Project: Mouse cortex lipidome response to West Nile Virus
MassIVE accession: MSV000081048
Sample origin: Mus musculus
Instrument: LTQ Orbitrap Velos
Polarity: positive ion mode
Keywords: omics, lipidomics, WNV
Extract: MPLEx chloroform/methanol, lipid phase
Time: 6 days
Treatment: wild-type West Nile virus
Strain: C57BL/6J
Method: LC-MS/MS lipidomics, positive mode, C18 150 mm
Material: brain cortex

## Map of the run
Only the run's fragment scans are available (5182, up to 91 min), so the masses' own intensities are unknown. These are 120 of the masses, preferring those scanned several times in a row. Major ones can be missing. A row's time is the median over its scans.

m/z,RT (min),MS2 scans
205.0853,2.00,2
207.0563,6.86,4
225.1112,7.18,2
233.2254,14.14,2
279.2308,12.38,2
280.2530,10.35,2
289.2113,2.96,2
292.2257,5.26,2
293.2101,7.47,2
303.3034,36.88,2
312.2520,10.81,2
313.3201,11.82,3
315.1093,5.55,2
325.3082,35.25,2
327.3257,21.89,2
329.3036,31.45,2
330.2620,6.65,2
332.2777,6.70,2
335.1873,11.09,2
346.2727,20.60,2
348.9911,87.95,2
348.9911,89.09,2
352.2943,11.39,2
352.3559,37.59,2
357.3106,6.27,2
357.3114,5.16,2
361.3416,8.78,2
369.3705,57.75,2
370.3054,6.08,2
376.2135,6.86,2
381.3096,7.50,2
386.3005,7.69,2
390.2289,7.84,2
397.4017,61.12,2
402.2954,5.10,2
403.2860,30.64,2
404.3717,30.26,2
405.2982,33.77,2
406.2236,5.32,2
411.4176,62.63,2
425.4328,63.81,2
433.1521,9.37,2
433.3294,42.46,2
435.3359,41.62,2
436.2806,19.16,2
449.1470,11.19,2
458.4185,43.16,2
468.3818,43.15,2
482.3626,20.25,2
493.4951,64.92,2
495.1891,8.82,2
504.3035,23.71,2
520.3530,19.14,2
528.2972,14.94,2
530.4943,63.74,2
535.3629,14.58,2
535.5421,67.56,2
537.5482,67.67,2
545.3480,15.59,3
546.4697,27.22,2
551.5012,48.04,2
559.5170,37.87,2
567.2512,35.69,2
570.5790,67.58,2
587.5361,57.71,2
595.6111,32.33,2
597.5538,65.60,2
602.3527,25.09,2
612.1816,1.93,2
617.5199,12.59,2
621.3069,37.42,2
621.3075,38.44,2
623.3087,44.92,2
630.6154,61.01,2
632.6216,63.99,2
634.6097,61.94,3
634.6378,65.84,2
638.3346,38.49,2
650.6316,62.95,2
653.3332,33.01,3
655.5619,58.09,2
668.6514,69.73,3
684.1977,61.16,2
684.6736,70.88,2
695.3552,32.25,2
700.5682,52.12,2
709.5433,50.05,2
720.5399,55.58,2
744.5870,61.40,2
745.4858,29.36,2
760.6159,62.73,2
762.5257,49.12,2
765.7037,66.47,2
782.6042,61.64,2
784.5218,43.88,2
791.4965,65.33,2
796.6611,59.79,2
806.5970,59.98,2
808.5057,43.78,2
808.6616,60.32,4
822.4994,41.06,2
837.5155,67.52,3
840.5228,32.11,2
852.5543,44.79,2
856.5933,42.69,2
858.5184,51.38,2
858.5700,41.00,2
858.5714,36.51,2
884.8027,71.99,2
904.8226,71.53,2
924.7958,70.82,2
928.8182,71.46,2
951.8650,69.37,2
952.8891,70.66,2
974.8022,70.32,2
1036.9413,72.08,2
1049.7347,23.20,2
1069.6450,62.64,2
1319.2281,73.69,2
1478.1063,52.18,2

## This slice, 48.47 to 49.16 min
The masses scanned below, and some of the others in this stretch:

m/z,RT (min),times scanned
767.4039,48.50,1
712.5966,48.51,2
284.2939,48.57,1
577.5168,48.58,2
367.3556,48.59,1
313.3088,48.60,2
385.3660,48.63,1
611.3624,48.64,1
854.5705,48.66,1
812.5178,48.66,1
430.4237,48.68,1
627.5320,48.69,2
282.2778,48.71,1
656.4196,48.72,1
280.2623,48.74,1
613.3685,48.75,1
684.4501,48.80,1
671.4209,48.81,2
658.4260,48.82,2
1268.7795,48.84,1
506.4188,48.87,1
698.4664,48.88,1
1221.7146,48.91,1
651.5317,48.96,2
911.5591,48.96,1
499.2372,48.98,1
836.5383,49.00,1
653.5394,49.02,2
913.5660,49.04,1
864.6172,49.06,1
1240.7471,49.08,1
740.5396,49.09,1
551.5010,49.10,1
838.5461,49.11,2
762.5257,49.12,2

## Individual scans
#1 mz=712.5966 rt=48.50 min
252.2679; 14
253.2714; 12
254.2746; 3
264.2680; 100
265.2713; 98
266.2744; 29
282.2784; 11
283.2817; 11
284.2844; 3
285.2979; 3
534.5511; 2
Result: Ion formula probably C42H80NO7+. What was isolated is the M+2 isotope of that ion.

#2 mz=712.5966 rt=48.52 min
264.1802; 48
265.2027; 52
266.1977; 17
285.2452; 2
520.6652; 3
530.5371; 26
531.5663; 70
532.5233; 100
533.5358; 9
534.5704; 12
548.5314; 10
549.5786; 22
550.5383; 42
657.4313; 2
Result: Ion formula probably C42H80NO7+. What was isolated is the M+2 isotope of that ion.

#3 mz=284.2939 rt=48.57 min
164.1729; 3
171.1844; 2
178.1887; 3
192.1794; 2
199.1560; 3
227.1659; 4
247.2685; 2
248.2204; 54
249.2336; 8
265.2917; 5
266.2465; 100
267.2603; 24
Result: Ion formula probably C18H38NO+. A better scan would help confirm this. Some main peaks are unassigned, so the spectrum may be mixed.

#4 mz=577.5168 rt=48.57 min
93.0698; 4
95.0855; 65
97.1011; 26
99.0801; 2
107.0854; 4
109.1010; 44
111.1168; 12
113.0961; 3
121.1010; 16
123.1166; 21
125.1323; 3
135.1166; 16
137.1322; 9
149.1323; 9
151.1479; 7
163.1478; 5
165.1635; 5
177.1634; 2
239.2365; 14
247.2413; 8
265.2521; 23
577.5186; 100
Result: The ion is C37H69O4+.
Peaks: 93.0698 C7H9+ | 95.0855 C7H11+ | 97.1011 C7H13+ | 107.0854 C8H11+ | 109.1010 C8H13+ | 111.1168 C8H15+ | 121.1010 C9H13+ | 123.1166 C9H15+ | 125.1323 C9H17+ | 135.1166 C10H15+ | 137.1322 C10H17+ | 149.1323 C11H17+ | 151.1479 C11H19+ | 163.1478 C12H19+ | 165.1635 C12H21+ | 239.2365 C16H31O+ | 247.2413 C18H31+ | 265.2521 C18H33O+ | 577.5186 C37H69O4+ precursor

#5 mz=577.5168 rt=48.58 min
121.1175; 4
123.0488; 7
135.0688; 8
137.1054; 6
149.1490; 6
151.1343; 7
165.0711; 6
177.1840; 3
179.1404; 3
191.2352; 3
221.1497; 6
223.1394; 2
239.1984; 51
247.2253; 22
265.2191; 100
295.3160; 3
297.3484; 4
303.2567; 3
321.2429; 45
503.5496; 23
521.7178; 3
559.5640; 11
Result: The ion is C37H69O4+. A better scan would help confirm this.

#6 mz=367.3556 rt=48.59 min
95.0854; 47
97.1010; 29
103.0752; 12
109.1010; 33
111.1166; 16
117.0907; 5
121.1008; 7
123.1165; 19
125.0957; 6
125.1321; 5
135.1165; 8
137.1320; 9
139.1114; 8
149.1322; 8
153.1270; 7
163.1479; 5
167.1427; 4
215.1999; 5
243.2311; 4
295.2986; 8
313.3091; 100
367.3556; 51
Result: The ion is C24H47O2+.
Peaks: 95.0854 C7H11+ | 97.1010 C7H13+ | 103.0752 C5H11O2+ | 109.1010 C8H13+ | 111.1166 C8H15+ | 117.0907 C6H13O2+ | 121.1008 C9H13+ | 123.1165 C9H15+ | 125.0957 C8H13O+ | 125.1321 C9H17+ | 135.1165 C10H15+ | 137.1320 C10H17+ | 139.1114 C9H15O+ | 149.1322 C11H17+ | 153.1270 C10H17O+ | 163.1479 C12H19+ | 167.1427 C11H19O+ | 215.1999 C13H27O2+ | 243.2311 C15H31O2+ | 295.2986 C20H39O+ (loss of C4H8O) | 313.3091 C20H41O2+ (loss of C4H6) | 367.3556 C24H47O2+ precursor

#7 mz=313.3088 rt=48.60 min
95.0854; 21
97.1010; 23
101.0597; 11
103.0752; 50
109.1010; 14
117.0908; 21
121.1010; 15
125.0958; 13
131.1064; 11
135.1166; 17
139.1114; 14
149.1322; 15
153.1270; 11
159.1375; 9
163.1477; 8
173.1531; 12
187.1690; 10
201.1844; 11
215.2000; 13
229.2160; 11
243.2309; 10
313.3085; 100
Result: The ion is C20H41O2+.
Peaks: 95.0854 C7H11+ | 97.1010 C7H13+ | 101.0597 C5H9O2+ | 103.0752 C5H11O2+ | 109.1010 C8H13+ | 117.0908 C6H13O2+ | 121.1010 C9H13+ | 125.0958 C8H13O+ | 131.1064 C7H15O2+ | 135.1166 C10H15+ | 139.1114 C9H15O+ | 149.1322 C11H17+ | 153.1270 C10H17O+ | 159.1375 C9H19O2+ | 163.1477 C12H19+ | 173.1531 C10H21O2+ | 187.1690 C11H23O2+ | 201.1844 C12H25O2+ | 215.2000 C13H27O2+ (loss of C7H14) | 229.2160 C14H29O2+ (loss of C6H12) | 243.2309 C15H31O2+ (loss of C5H10) | 313.3085 C20H41O2+ precursor

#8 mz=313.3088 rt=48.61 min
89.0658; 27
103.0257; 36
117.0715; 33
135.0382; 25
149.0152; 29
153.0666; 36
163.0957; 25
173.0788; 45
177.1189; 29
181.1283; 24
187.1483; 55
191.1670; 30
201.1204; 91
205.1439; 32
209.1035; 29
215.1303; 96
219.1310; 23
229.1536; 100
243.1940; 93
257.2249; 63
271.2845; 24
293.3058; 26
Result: Ion formula probably C20H41O2+. Some main peaks are unassigned, so the spectrum may be mixed.

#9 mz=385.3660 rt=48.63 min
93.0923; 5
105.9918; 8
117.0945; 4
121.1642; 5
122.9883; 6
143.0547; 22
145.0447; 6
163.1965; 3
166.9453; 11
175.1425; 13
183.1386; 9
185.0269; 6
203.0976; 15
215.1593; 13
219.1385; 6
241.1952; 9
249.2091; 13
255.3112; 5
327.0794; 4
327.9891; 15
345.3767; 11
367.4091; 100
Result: Ion formula probably C24H49O3+. Another ion of the same compound would help confirm this. Some main peaks are unassigned, so the spectrum may be mixed.

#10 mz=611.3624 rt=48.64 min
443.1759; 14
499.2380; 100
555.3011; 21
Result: Ion formula probably C40H52O3P+.
Peaks: 443.1759 C28H28O3P+ | 499.2380 C32H36O3P+ | 555.3011 C36H44O3P+ (loss of C4H8)
Ranked candidates for C40H51O3P [M+H]+: CC(C)(C)c1ccc(OP(Oc2ccc(-c3ccccc3)cc2)Oc2ccc(C(C)(C)C)cc2C(C)(C)C)c(C(C)(C)C)c1 (in silico): 0.10 | none of these: 0.90

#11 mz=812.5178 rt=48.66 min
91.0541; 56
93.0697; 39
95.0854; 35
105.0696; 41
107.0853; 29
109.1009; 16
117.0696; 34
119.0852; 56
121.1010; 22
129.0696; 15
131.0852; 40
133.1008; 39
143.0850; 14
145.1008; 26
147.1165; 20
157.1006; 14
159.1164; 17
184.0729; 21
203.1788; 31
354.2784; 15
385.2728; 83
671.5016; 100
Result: The ion is C47H75NO8P+.
Peaks: 91.0541 C7H7+ | 93.0697 C7H9+ | 95.0854 C7H11+ | 105.0696 C8H9+ | 107.0853 C8H11+ | 109.1009 C8H13+ | 117.0696 C9H9+ | 119.0852 C9H11+ | 121.1010 C9H13+ | 129.0696 C10H9+ | 131.0852 C10H11+ | 133.1008 C10H13+ | 143.0850 C11H11+ | 145.1008 C11H13+ | 147.1165 C11H15+ | 157.1006 C12H13+ | 159.1164 C12H15+ | 184.0729 C5H15NO4P+ | 203.1788 C15H23+ | 354.2784 C24H36NO+ | 385.2728 C25H37O3+ | 671.5016 C45H67O4+

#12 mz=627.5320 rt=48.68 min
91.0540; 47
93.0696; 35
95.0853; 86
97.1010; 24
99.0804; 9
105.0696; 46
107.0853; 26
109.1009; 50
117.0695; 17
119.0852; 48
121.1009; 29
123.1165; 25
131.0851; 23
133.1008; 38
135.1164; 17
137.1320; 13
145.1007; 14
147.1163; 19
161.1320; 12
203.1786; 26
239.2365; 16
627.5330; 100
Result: C41H71O4+; most likely C41H72O5 as [M+H-H2O]+. No structure assigned.
Peaks: 91.0540 C7H7+ | 93.0696 C7H9+ | 95.0853 C7H11+ | 97.1010 C7H13+ | 99.0804 C6H11O+ | 105.0696 C8H9+ | 107.0853 C8H11+ | 109.1009 C8H13+ | 117.0695 C9H9+ | 119.0852 C9H11+ | 121.1009 C9H13+ | 123.1165 C9H15+ | 131.0851 C10H11+ | 133.1008 C10H13+ | 135.1164 C10H15+ | 137.1320 C10H17+ | 145.1007 C11H13+ | 147.1163 C11H15+ | 161.1320 C12H17+ | 203.1786 C15H23+ | 239.2365 C16H31O+ | 627.5330 C41H71O4+ precursor

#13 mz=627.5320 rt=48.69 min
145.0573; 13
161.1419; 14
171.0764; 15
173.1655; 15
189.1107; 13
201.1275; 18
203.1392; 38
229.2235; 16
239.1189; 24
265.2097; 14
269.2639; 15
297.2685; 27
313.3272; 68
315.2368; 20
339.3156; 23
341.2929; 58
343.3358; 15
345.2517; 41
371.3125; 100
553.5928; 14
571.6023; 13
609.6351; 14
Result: The ion is C41H71O4+. A better scan would help confirm this.

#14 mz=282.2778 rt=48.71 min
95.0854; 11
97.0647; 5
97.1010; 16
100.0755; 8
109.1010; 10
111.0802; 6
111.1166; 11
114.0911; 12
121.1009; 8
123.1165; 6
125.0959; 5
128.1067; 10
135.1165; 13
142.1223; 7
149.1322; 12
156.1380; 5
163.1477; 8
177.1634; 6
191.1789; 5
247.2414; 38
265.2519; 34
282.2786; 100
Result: A weak lead: FA 18:1 amide, C18H35NO, [M+H]+.
Peaks: 95.0854 C7H11+ | 97.0647 C6H9O+ | 97.1010 C7H13+ | 100.0755 C5H10NO+ | 109.1010 C8H13+ | 111.0802 C7H11O+ | 111.1166 C8H15+ | 114.0911 C6H12NO+ | 121.1009 C9H13+ | 123.1165 C9H15+ | 125.0959 C8H13O+ | 128.1067 C7H14NO+ | 135.1165 C10H15+ | 142.1223 C8H16NO+ | 149.1322 C11H17+ | 156.1380 C9H18NO+ | 247.2414 C18H31+ (loss of H2O + NH3) | 265.2519 C18H33O+ (loss of NH3) | 282.2786 C18H36NO+ precursor

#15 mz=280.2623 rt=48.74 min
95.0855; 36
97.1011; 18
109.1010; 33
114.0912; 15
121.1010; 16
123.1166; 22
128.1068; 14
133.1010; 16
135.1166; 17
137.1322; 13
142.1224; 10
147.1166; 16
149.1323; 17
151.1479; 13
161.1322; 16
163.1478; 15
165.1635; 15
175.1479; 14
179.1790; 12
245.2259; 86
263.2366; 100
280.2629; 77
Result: C18H34NO+; most likely C18H33NO as [M+H]+. No structure assigned. Likely class: Fatty Acyls.
Peaks: 95.0855 C7H11+ | 97.1011 C7H13+ | 109.1010 C8H13+ | 114.0912 C6H12NO+ | 121.1010 C9H13+ | 123.1166 C9H15+ | 128.1068 C7H14NO+ | 133.1010 C10H13+ | 135.1166 C10H15+ | 137.1322 C10H17+ | 142.1224 C8H16NO+ | 147.1166 C11H15+ | 149.1323 C11H17+ | 151.1479 C11H19+ | 163.1478 C12H19+ | 165.1635 C12H21+ | 179.1790 C13H23+ | 245.2259 C18H29+ (loss of H2O + NH3) | 263.2366 C18H31O+ (loss of NH3) | 280.2629 C18H34NO+ precursor

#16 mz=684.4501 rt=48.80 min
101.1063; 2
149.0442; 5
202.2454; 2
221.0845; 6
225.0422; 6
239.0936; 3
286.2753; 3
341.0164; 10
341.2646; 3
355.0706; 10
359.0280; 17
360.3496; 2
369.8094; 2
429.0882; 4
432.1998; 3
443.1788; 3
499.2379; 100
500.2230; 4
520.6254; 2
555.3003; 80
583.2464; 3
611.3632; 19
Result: Reads as siloxane background ion.

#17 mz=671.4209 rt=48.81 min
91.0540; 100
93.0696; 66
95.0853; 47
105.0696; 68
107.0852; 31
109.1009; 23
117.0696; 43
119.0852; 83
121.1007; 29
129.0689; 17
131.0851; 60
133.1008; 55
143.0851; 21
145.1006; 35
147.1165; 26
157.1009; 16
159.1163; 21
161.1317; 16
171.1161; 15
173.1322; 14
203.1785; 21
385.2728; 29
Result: Low-mass fragments fit 173.1322 C13H17+, 171.1161 C13H15+, 161.1317 C12H17+, 159.1163 C12H15+, 157.1009 C12H13+, 147.1165 C11H15+, 145.1006 C11H13+, 143.0851 C11H11+, 133.1008 C10H13+, 131.0851 C10H11+, 129.0689 C10H9+, 121.1007 C9H13+, 119.0852 C9H11+, 117.0696 C9H9+, 109.1009 C8H13+, 107.0852 C8H11+, 105.0696 C8H9+, 95.0853 C7H11+, 93.0696 C7H9+, 91.0540 C7H7+. Often a marker: 91.0540 (benzyl or tropylium); isomers are possible. Candidate ion formulas, none certain: C32H63O14+, score 0.11.

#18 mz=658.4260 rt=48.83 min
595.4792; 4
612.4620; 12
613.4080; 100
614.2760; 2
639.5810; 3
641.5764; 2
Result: Mass differences fit CH3NO to 613.4080. Candidate ion formulas, none certain: C36H61NNaO8+, score 0.11.

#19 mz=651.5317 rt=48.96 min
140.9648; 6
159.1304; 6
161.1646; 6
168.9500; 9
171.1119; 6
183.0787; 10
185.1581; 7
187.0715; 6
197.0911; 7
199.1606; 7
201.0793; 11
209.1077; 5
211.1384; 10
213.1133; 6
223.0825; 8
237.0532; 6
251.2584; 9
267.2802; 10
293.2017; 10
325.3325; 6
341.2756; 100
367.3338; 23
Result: The ion is C43H71O4+. A better scan would help confirm this. Some main peaks are unassigned, so the spectrum may be mixed.

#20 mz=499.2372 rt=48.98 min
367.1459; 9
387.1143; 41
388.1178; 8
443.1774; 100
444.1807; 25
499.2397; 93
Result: Ion formula probably C32H36O3P+.
Peaks: 387.1143 C24H20O3P+ | 443.1774 C28H28O3P+ (loss of C4H8) | 499.2397 C32H36O3P+ precursor

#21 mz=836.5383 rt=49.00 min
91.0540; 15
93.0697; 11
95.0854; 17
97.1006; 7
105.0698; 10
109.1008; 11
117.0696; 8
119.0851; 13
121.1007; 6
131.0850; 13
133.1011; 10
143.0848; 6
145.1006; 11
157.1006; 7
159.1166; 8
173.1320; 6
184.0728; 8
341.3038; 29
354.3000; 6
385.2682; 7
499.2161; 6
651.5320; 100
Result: Level 3: PS 40:6 | C46H78NO10P | [M+H]+.
Peaks: 91.0540 C7H7+ | 93.0697 C7H9+ | 95.0854 C7H11+ | 97.1006 C7H13+ | 105.0698 C8H9+ | 109.1008 C8H13+ | 117.0696 C9H9+ | 119.0851 C9H11+ | 121.1007 C9H13+ | 131.0850 C10H11+ | 133.1011 C10H13+ | 143.0848 C11H11+ | 145.1006 C11H13+ | 157.1006 C12H13+ | 159.1166 C12H15+ | 173.1320 C13H17+ | 341.3038 C21H41O3+ | 354.3000 C21H40NO3+

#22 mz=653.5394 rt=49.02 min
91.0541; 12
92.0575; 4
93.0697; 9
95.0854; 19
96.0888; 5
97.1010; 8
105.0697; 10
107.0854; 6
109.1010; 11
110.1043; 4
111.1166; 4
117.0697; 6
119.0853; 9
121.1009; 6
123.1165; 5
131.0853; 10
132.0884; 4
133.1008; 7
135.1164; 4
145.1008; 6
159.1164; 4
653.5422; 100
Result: Ion formula probably C43H71O4+.

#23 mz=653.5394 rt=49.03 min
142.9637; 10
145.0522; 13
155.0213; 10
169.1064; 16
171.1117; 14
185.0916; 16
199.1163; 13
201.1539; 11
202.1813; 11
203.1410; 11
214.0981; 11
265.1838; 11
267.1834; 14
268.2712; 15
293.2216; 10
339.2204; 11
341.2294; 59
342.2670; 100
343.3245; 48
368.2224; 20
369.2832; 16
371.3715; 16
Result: Ion formula probably C43H71O4+. What was isolated is the M+2 isotope of that ion.

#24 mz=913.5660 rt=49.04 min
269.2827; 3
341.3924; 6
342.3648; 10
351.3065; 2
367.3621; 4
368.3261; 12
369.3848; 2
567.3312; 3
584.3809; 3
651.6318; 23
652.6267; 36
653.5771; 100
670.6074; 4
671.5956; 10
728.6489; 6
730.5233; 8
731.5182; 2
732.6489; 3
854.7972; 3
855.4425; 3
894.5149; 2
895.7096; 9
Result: A weak lead: PI 40:6, C49H83O13P, [M+H]+. What was isolated is the M+2 isotope of that ion.

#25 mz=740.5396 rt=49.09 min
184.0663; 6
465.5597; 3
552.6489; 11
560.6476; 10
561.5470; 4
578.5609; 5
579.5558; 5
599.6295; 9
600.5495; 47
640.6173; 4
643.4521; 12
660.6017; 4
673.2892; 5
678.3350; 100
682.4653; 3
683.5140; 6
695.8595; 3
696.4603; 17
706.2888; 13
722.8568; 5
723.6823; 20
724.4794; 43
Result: Ion formula probably C38H79NO10P+. Some main peaks are unassigned, so the spectrum may be mixed.

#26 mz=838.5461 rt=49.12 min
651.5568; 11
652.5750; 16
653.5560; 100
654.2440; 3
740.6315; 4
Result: A weak lead: PS 40:6, C46H78NO10P, [M+H]+. What was isolated is the M+2 isotope of that ion.

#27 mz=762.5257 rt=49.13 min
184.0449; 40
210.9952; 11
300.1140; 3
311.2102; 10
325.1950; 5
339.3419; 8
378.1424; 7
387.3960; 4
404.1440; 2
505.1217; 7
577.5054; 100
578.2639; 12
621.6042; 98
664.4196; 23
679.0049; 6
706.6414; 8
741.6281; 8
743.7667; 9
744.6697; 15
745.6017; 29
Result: The ion is C40H77NO10P+. A better scan would help confirm this.

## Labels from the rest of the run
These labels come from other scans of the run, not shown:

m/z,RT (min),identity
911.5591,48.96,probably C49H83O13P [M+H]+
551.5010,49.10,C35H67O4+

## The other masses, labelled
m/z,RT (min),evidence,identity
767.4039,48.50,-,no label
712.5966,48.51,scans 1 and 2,perhaps an isotope peak of C42H80NO7+
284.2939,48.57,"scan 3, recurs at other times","tentatively C18H38NO+ (the spectrum may be mixed) (perhaps background, or a peak's tail)"
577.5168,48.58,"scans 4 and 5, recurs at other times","C37H69O4+ (perhaps background, or a peak's tail)"
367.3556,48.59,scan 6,C24H47O2+
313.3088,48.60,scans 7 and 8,C20H41O2+
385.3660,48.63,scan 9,tentatively C24H49O3+ (the spectrum may be mixed)
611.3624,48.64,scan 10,tentatively C40H52O3P+
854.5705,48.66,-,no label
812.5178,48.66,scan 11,C47H75NO8P+
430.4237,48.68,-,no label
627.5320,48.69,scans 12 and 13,probably C41H72O5 [M+H-H2O]+
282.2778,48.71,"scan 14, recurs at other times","tentatively FA 18:1 amide, C18H35NO [M+H]+, usually a lab contaminant (perhaps background, or a peak's tail)"
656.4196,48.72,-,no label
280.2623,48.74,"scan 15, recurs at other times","probably C18H33NO [M+H]+ (perhaps background, or a peak's tail)"
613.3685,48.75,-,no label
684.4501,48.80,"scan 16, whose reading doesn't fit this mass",no label
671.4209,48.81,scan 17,no label
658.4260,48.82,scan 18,no label
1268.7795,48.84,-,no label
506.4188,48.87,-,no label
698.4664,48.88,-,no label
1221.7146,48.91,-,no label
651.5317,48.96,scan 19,probably C43H71O4+ (the spectrum may be mixed)
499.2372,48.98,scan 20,tentatively C32H36O3P+
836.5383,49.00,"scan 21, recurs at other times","PS 40:6, C46H78NO10P [M+H]+ (perhaps background, or a peak's tail)"
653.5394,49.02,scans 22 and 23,perhaps an isotope peak of C43H71O4+
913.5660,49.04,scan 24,perhaps an isotope peak of C49H84O13P+
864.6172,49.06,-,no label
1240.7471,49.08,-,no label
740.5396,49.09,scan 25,tentatively C38H79NO10P+ (the spectrum may be mixed)
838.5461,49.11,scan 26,perhaps an isotope peak of C46H79NO10P+
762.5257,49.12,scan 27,probably C40H77NO10P+